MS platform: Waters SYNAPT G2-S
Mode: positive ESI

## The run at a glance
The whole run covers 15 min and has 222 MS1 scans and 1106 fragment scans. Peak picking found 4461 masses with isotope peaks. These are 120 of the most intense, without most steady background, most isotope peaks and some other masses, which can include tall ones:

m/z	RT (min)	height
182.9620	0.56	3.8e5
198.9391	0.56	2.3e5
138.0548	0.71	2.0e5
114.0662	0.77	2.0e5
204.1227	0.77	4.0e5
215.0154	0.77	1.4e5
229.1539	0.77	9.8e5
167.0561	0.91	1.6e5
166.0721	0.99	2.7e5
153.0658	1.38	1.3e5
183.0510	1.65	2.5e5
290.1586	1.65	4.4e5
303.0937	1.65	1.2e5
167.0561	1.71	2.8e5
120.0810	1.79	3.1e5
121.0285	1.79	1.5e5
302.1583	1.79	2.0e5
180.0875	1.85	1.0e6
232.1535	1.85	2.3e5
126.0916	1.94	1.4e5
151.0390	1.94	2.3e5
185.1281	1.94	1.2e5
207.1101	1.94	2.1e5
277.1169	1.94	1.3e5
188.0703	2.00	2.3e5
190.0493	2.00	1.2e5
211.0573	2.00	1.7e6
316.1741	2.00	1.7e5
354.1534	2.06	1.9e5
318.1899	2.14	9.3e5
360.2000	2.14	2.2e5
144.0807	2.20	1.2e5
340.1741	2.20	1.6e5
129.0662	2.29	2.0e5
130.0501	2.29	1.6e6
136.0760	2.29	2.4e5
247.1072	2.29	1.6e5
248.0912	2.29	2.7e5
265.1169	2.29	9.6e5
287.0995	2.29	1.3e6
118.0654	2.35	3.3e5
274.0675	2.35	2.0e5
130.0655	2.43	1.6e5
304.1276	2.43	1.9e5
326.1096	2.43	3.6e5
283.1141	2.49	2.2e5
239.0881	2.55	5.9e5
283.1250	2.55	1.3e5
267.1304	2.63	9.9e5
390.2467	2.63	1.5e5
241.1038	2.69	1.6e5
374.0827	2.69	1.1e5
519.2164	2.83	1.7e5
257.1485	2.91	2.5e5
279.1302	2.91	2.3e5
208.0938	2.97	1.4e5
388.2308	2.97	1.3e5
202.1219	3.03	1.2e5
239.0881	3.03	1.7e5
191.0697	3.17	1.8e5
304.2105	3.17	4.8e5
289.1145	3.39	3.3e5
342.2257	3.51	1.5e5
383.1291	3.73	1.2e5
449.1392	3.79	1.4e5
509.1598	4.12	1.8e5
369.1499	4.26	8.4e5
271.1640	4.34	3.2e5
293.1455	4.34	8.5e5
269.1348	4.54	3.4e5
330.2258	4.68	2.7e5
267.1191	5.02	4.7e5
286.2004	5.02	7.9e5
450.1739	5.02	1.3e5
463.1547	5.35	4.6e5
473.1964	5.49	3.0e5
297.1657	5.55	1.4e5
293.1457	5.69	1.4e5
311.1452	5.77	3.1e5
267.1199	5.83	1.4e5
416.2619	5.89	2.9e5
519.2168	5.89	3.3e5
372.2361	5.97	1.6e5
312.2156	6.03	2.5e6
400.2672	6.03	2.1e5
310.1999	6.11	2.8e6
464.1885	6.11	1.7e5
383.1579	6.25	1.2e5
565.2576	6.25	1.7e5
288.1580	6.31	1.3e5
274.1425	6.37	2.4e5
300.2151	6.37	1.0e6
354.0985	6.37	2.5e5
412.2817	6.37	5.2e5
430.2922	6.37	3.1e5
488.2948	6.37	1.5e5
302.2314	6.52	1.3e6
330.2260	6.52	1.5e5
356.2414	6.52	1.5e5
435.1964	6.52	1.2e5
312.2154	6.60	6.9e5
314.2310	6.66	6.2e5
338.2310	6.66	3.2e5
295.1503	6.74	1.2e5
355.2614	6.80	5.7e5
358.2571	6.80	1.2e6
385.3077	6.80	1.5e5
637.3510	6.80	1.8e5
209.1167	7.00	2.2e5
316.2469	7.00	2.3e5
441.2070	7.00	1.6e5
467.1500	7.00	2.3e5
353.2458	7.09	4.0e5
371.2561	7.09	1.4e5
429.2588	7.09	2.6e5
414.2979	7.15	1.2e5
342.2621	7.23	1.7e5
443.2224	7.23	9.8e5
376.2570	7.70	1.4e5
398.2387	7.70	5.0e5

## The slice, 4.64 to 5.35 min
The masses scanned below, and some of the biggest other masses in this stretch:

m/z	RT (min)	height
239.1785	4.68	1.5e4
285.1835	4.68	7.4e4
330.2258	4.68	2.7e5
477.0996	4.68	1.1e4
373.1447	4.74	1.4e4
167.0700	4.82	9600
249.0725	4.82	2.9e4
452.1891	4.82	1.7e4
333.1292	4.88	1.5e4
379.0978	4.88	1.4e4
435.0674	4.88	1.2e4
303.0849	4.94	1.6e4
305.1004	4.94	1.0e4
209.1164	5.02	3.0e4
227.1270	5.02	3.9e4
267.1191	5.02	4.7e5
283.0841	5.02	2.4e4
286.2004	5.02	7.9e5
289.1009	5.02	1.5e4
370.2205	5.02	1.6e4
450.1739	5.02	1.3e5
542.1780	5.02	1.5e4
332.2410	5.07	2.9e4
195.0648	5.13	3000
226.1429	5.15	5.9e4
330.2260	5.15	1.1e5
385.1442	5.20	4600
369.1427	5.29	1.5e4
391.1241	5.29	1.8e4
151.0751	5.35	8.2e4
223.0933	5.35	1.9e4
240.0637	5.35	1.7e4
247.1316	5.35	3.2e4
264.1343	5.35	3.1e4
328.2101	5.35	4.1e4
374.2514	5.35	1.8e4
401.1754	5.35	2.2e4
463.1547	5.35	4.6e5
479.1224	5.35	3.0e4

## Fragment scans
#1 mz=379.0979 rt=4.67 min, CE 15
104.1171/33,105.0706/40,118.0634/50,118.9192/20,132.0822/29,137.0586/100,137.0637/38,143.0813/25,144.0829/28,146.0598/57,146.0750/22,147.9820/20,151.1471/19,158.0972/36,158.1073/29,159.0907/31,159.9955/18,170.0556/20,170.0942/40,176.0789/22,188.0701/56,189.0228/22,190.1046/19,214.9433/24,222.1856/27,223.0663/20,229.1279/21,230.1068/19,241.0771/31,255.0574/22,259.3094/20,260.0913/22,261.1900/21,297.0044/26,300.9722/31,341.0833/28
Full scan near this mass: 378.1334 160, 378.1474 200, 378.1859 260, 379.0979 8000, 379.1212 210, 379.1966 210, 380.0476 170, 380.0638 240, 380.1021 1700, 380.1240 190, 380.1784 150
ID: Fragments with one fitting formula: 158.0972 C11H12N+, 105.0706 C8H9+, 104.1171 C4H14N3+.

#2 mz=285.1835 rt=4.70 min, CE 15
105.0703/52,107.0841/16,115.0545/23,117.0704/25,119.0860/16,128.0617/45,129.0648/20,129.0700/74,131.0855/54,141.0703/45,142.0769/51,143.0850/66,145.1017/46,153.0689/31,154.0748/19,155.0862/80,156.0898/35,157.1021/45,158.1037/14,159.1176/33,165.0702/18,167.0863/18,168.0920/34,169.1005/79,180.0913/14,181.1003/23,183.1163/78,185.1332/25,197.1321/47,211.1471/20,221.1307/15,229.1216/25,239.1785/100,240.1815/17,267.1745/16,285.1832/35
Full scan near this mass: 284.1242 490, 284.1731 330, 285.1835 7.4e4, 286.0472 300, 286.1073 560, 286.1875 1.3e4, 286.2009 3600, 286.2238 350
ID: Ion formula C19H25O2+; adduct and structure open. Estimated probability 1.00.
Annotated peaks:
- 105.0703 C8H9+
- 115.0545 C9H7+
- 117.0704 C9H9+
- 119.0860 C9H11+
- 129.0700 C10H9+
- 131.0855 C10H11+
- 141.0703 C11H9+
- 143.0850 C11H11+
- 145.1017 C11H13+
- 153.0689 C12H9+
- 155.0862 C12H11+
- 157.1021 C12H13+
- 159.1176 C12H15+
- 167.0863 C13H11+
- 169.1005 C13H13+
- 181.1003 C14H13+
- 183.1163 C14H15+
- 185.1332 C14H17+
- 197.1321 C15H17+
- 211.1471 C16H19+
- 221.1307 C17H17+
- 229.1216 C15H17O2+
- 239.1785 C18H23+
- 267.1745 C19H23O+
- 285.1832 C19H25O2+ (precursor)

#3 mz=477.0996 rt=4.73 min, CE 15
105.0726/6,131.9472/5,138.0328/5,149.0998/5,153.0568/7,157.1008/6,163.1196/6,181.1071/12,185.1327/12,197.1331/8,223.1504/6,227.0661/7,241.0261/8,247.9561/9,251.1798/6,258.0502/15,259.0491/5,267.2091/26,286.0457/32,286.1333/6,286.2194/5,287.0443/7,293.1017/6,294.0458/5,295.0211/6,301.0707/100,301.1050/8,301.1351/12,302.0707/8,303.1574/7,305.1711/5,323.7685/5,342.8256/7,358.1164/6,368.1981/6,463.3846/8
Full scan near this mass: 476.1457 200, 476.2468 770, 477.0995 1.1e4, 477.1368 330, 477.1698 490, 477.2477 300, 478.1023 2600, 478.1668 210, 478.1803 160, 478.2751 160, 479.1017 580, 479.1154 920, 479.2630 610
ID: Neutral losses: C6H8O6 to 301.0707. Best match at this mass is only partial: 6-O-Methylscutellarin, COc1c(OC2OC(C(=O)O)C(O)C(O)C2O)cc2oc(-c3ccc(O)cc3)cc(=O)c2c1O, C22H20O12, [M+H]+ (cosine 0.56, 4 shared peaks).

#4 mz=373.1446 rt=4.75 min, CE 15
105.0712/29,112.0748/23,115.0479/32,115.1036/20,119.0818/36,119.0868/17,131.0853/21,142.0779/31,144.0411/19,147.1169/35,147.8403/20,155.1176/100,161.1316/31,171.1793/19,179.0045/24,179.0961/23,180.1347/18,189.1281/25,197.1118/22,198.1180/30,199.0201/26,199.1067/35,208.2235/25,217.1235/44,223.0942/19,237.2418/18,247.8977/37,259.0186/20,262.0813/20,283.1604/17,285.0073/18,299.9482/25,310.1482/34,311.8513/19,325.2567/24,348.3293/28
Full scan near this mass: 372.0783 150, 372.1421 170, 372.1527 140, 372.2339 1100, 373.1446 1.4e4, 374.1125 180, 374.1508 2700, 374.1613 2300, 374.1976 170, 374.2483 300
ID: Neutral losses: C6H8O6 to 197.1118. Fragments with one fitting formula: 147.1169 C11H15+, 119.0868 C9H11+, 105.0712 C8H9+.

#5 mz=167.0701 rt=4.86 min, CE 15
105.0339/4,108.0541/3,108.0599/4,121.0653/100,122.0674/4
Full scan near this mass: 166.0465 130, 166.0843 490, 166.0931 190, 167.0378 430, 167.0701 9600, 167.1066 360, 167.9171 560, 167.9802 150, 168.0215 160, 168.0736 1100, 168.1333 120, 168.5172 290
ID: Likely formula C9H10O3 ([M+H]+, ion C9H11O3+). Estimated probability 0.98.
Possible structures for C9H10O3 [M+H]+ (probability):
- 3-Methoxyphenylacetic acid, COc1cccc(CC(=O)O)c1: 0.21
- something else: 0.79
Annotated peaks:
- 105.0339 C7H5O+
- 121.0653 C8H9O+

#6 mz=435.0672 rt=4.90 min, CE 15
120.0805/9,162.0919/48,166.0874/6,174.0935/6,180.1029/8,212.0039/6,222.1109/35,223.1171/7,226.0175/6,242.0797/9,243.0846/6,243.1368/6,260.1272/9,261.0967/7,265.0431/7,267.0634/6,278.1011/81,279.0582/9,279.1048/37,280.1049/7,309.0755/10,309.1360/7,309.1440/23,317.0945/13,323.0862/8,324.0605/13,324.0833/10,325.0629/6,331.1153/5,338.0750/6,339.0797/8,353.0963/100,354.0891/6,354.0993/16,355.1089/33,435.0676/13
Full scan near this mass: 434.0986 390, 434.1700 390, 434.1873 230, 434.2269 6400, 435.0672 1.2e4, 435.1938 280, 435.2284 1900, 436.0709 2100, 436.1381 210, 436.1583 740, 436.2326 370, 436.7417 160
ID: Neutral losses: SO3 to 355.1089. Formula candidates: C10H21N4O11P2+ 0.41; C19H19N2O6S2+ 0.17.

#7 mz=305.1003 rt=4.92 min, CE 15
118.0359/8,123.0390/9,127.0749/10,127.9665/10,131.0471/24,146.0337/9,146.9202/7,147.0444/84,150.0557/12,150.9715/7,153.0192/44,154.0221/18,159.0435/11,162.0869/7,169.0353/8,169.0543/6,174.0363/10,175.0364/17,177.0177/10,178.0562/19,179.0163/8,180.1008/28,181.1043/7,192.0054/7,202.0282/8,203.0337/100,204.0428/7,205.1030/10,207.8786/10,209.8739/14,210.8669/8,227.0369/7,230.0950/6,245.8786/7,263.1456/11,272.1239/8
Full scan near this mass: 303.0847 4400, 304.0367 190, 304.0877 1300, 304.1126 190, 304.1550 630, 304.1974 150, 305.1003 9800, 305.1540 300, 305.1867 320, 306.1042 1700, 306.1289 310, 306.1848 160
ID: Ion formula probably C16H17O6+. Estimated probability 0.86. Class: Coumarins and derivatives.
Annotated peaks:
- 127.0749 C7H11O2+
- 147.0444 C9H7O2+
- 153.0192 C7H5O4+
- 159.0435 C10H7O2+
- 177.0177 C9H5O4+
- 203.0337 C11H7O4+

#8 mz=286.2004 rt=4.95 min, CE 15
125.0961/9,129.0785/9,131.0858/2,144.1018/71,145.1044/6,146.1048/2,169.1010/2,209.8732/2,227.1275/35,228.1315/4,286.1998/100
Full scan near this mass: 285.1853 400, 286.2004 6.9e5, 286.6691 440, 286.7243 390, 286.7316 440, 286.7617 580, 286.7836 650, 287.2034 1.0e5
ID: Ion formula C15H28NO4+; adduct and structure open. Estimated probability 0.99. Class: Fatty Acyls.
Annotated peaks:
- 125.0961 C8H13O+
- 144.1018 C7H14NO2+
- 227.1275 C12H19O4+
- 286.1998 C15H28NO4+ (precursor)

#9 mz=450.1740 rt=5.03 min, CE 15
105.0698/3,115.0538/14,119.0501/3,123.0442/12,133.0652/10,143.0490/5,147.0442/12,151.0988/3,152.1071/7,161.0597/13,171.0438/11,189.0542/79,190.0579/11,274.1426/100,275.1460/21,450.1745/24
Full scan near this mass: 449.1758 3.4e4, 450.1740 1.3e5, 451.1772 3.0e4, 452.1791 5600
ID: Likely formula C22H27NO9 ([M+H]+, ion C22H28NO9+). Estimated probability 0.99. Class: Organooxygen compounds.
Possible structures for C22H27NO9 [M+H]+ (probability):
- O=C(O)C1OC(Oc2cc(C=CC=CC(=O)N3CCCCC3)ccc2O)C(O)C(O)C1O: 0.17
- O=C(O)C1OC(Oc2ccc(C=CC=CC(=O)N3CCCCC3)cc2O)C(O)C(O)C1O (in silico): 0.06
- something else: 0.77
Annotated peaks:
- 115.0538 C9H7+
- 123.0442 C7H7O2+
- 133.0652 C9H9O+
- 143.0490 C10H7O+
- 147.0442 C9H7O2+
- 152.1071 C9H14NO+
- 161.0597 C10H9O2+
- 171.0438 C11H7O2+
- 189.0542 C11H9O3+
- 274.1426 C16H20NO3+
- 450.1745 C22H28NO9+ (precursor)

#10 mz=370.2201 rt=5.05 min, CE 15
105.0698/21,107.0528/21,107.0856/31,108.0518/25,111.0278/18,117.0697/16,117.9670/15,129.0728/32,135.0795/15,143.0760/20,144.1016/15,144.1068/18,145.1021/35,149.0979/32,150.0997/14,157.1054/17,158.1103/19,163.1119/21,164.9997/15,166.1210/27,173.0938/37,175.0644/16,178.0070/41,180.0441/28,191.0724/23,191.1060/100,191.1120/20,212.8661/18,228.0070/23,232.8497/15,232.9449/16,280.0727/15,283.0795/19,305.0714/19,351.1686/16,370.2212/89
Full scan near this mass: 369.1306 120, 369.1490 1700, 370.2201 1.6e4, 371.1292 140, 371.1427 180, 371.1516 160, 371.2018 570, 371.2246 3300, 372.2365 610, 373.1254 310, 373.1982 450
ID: Fragments with one fitting formula: 145.1021 C11H13+, 117.0697 C9H9+, 107.0856 C8H11+, 105.0698 C8H9+.

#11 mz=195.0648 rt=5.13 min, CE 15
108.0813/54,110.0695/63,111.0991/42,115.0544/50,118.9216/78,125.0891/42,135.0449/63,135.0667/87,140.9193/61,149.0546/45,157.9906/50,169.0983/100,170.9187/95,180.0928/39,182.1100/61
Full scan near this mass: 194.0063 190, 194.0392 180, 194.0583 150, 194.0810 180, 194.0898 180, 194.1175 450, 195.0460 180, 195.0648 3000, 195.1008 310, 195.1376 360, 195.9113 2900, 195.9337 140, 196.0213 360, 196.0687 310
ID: Ion formula probably C10H11O4+. A better scan would help confirm this. Much of the strong signal is not assigned to this ion.

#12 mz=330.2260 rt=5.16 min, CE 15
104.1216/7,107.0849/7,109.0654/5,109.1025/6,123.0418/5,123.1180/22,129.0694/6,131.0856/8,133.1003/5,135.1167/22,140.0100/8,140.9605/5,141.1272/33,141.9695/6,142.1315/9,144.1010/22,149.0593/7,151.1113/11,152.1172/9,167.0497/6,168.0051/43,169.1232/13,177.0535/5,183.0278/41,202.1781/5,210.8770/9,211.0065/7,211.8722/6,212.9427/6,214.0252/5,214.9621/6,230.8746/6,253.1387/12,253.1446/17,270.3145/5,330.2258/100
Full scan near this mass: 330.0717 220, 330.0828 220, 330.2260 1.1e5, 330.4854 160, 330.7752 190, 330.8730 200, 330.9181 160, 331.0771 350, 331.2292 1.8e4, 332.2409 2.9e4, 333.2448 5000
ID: Ion formula probably C17H32NO5+. A better scan would help confirm this.

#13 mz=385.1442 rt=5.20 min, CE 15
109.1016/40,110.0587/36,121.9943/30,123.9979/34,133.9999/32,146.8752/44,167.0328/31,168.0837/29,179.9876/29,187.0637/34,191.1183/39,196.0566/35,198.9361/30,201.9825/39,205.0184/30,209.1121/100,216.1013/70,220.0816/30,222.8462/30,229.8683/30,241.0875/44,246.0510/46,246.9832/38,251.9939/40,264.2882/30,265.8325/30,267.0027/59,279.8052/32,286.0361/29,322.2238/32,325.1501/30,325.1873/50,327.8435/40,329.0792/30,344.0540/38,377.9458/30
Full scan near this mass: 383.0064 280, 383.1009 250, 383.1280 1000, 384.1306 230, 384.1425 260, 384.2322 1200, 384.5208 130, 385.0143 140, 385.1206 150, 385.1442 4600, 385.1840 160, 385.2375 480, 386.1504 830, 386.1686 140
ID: Neutral losses: C6H8O6 to 209.1121. Fragments with one fitting formula: 109.1016 C8H13+.

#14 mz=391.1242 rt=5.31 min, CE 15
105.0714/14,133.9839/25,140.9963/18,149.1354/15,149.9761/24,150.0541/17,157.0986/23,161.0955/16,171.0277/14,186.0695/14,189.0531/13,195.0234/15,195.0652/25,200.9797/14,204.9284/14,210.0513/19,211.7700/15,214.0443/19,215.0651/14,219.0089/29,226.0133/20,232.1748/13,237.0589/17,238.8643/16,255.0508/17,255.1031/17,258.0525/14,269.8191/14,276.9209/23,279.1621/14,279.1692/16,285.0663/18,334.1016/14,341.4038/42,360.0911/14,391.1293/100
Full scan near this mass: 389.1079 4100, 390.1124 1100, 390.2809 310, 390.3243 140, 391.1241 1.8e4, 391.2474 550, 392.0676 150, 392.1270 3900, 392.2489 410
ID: Ion formula C20H20N2NaO5+; adduct and structure open. Another ion of the same compound would help confirm this.

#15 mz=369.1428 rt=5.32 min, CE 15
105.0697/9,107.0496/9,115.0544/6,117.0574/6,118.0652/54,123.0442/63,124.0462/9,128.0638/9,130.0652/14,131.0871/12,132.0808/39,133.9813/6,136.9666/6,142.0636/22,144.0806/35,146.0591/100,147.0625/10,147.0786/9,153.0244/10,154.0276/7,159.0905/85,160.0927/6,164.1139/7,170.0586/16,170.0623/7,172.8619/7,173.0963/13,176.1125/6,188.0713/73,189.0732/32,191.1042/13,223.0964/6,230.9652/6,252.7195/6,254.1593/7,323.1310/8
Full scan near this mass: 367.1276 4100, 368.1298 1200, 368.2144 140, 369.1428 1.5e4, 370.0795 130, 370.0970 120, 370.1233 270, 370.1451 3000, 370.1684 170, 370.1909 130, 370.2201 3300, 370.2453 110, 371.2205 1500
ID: Likely formula C20H20N2O5 ([M+H]+, ion C20H21N2O5+). Estimated probability 0.90. Class: Carboxylic acids and derivatives.
Possible structures for C20H20N2O5 [M+H]+ (probability):
- O=C(CCc1ccc(O)c(O)c1)NC(Cc1c[nH]c2ccccc12)C(=O)O (in silico): 0.20
- something else: 0.80
Annotated peaks:
- 105.0697 C8H9+
- 107.0496 C7H7O+
- 115.0544 C9H7+
- 118.0652 C8H8N+
- 123.0442 C7H7O2+
- 130.0652 C9H8N+
- 132.0808 C9H10N+
- 144.0806 C10H10N+
- 146.0591 C9H8NO+
- 159.0905 C10H11N2+
- 173.0963 C12H13O+
- 188.0713 C11H10NO2+
- 223.0964 C12H15O4+

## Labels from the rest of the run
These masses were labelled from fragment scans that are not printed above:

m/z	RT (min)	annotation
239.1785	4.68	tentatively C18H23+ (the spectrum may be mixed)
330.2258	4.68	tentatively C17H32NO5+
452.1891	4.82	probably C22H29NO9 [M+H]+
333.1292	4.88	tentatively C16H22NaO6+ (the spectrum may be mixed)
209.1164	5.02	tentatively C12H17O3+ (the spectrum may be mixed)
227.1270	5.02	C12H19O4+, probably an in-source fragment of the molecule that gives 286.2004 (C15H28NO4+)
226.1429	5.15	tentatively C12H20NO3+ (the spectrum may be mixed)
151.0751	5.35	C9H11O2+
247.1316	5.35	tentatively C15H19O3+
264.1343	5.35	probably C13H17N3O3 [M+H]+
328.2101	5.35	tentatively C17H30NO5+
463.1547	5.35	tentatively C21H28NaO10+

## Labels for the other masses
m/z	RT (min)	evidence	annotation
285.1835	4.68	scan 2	C19H25O2+
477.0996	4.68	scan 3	not assigned
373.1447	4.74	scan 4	not assigned
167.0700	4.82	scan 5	probably C9H10O3 [M+H]+
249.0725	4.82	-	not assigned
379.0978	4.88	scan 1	not assigned
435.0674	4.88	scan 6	not assigned
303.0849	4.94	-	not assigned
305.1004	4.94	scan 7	tentatively C16H17O6+
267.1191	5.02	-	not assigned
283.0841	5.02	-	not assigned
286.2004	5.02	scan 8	C15H28NO4+
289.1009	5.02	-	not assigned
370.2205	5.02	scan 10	not assigned
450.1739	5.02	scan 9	probably C22H27NO9 [M+H]+
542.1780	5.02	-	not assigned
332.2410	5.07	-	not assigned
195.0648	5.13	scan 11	tentatively C10H11O4+ (the spectrum may be mixed)
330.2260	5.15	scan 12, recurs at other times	tentatively C17H32NO5+ (perhaps background, or a peak's tail)
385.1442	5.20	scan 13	not assigned
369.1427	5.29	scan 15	probably C20H20N2O5 [M+H]+
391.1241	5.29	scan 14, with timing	probably [M+Na]+ of the molecule that gives 369.1427 (C20H20N2O5)
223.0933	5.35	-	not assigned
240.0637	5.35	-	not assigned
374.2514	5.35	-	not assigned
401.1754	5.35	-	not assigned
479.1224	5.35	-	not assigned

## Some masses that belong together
- At 5.29 min, 2 masses probably come from one molecule, C20H20N2O5: 369.1427 [M+H]+ and 391.1241 [M+Na]+.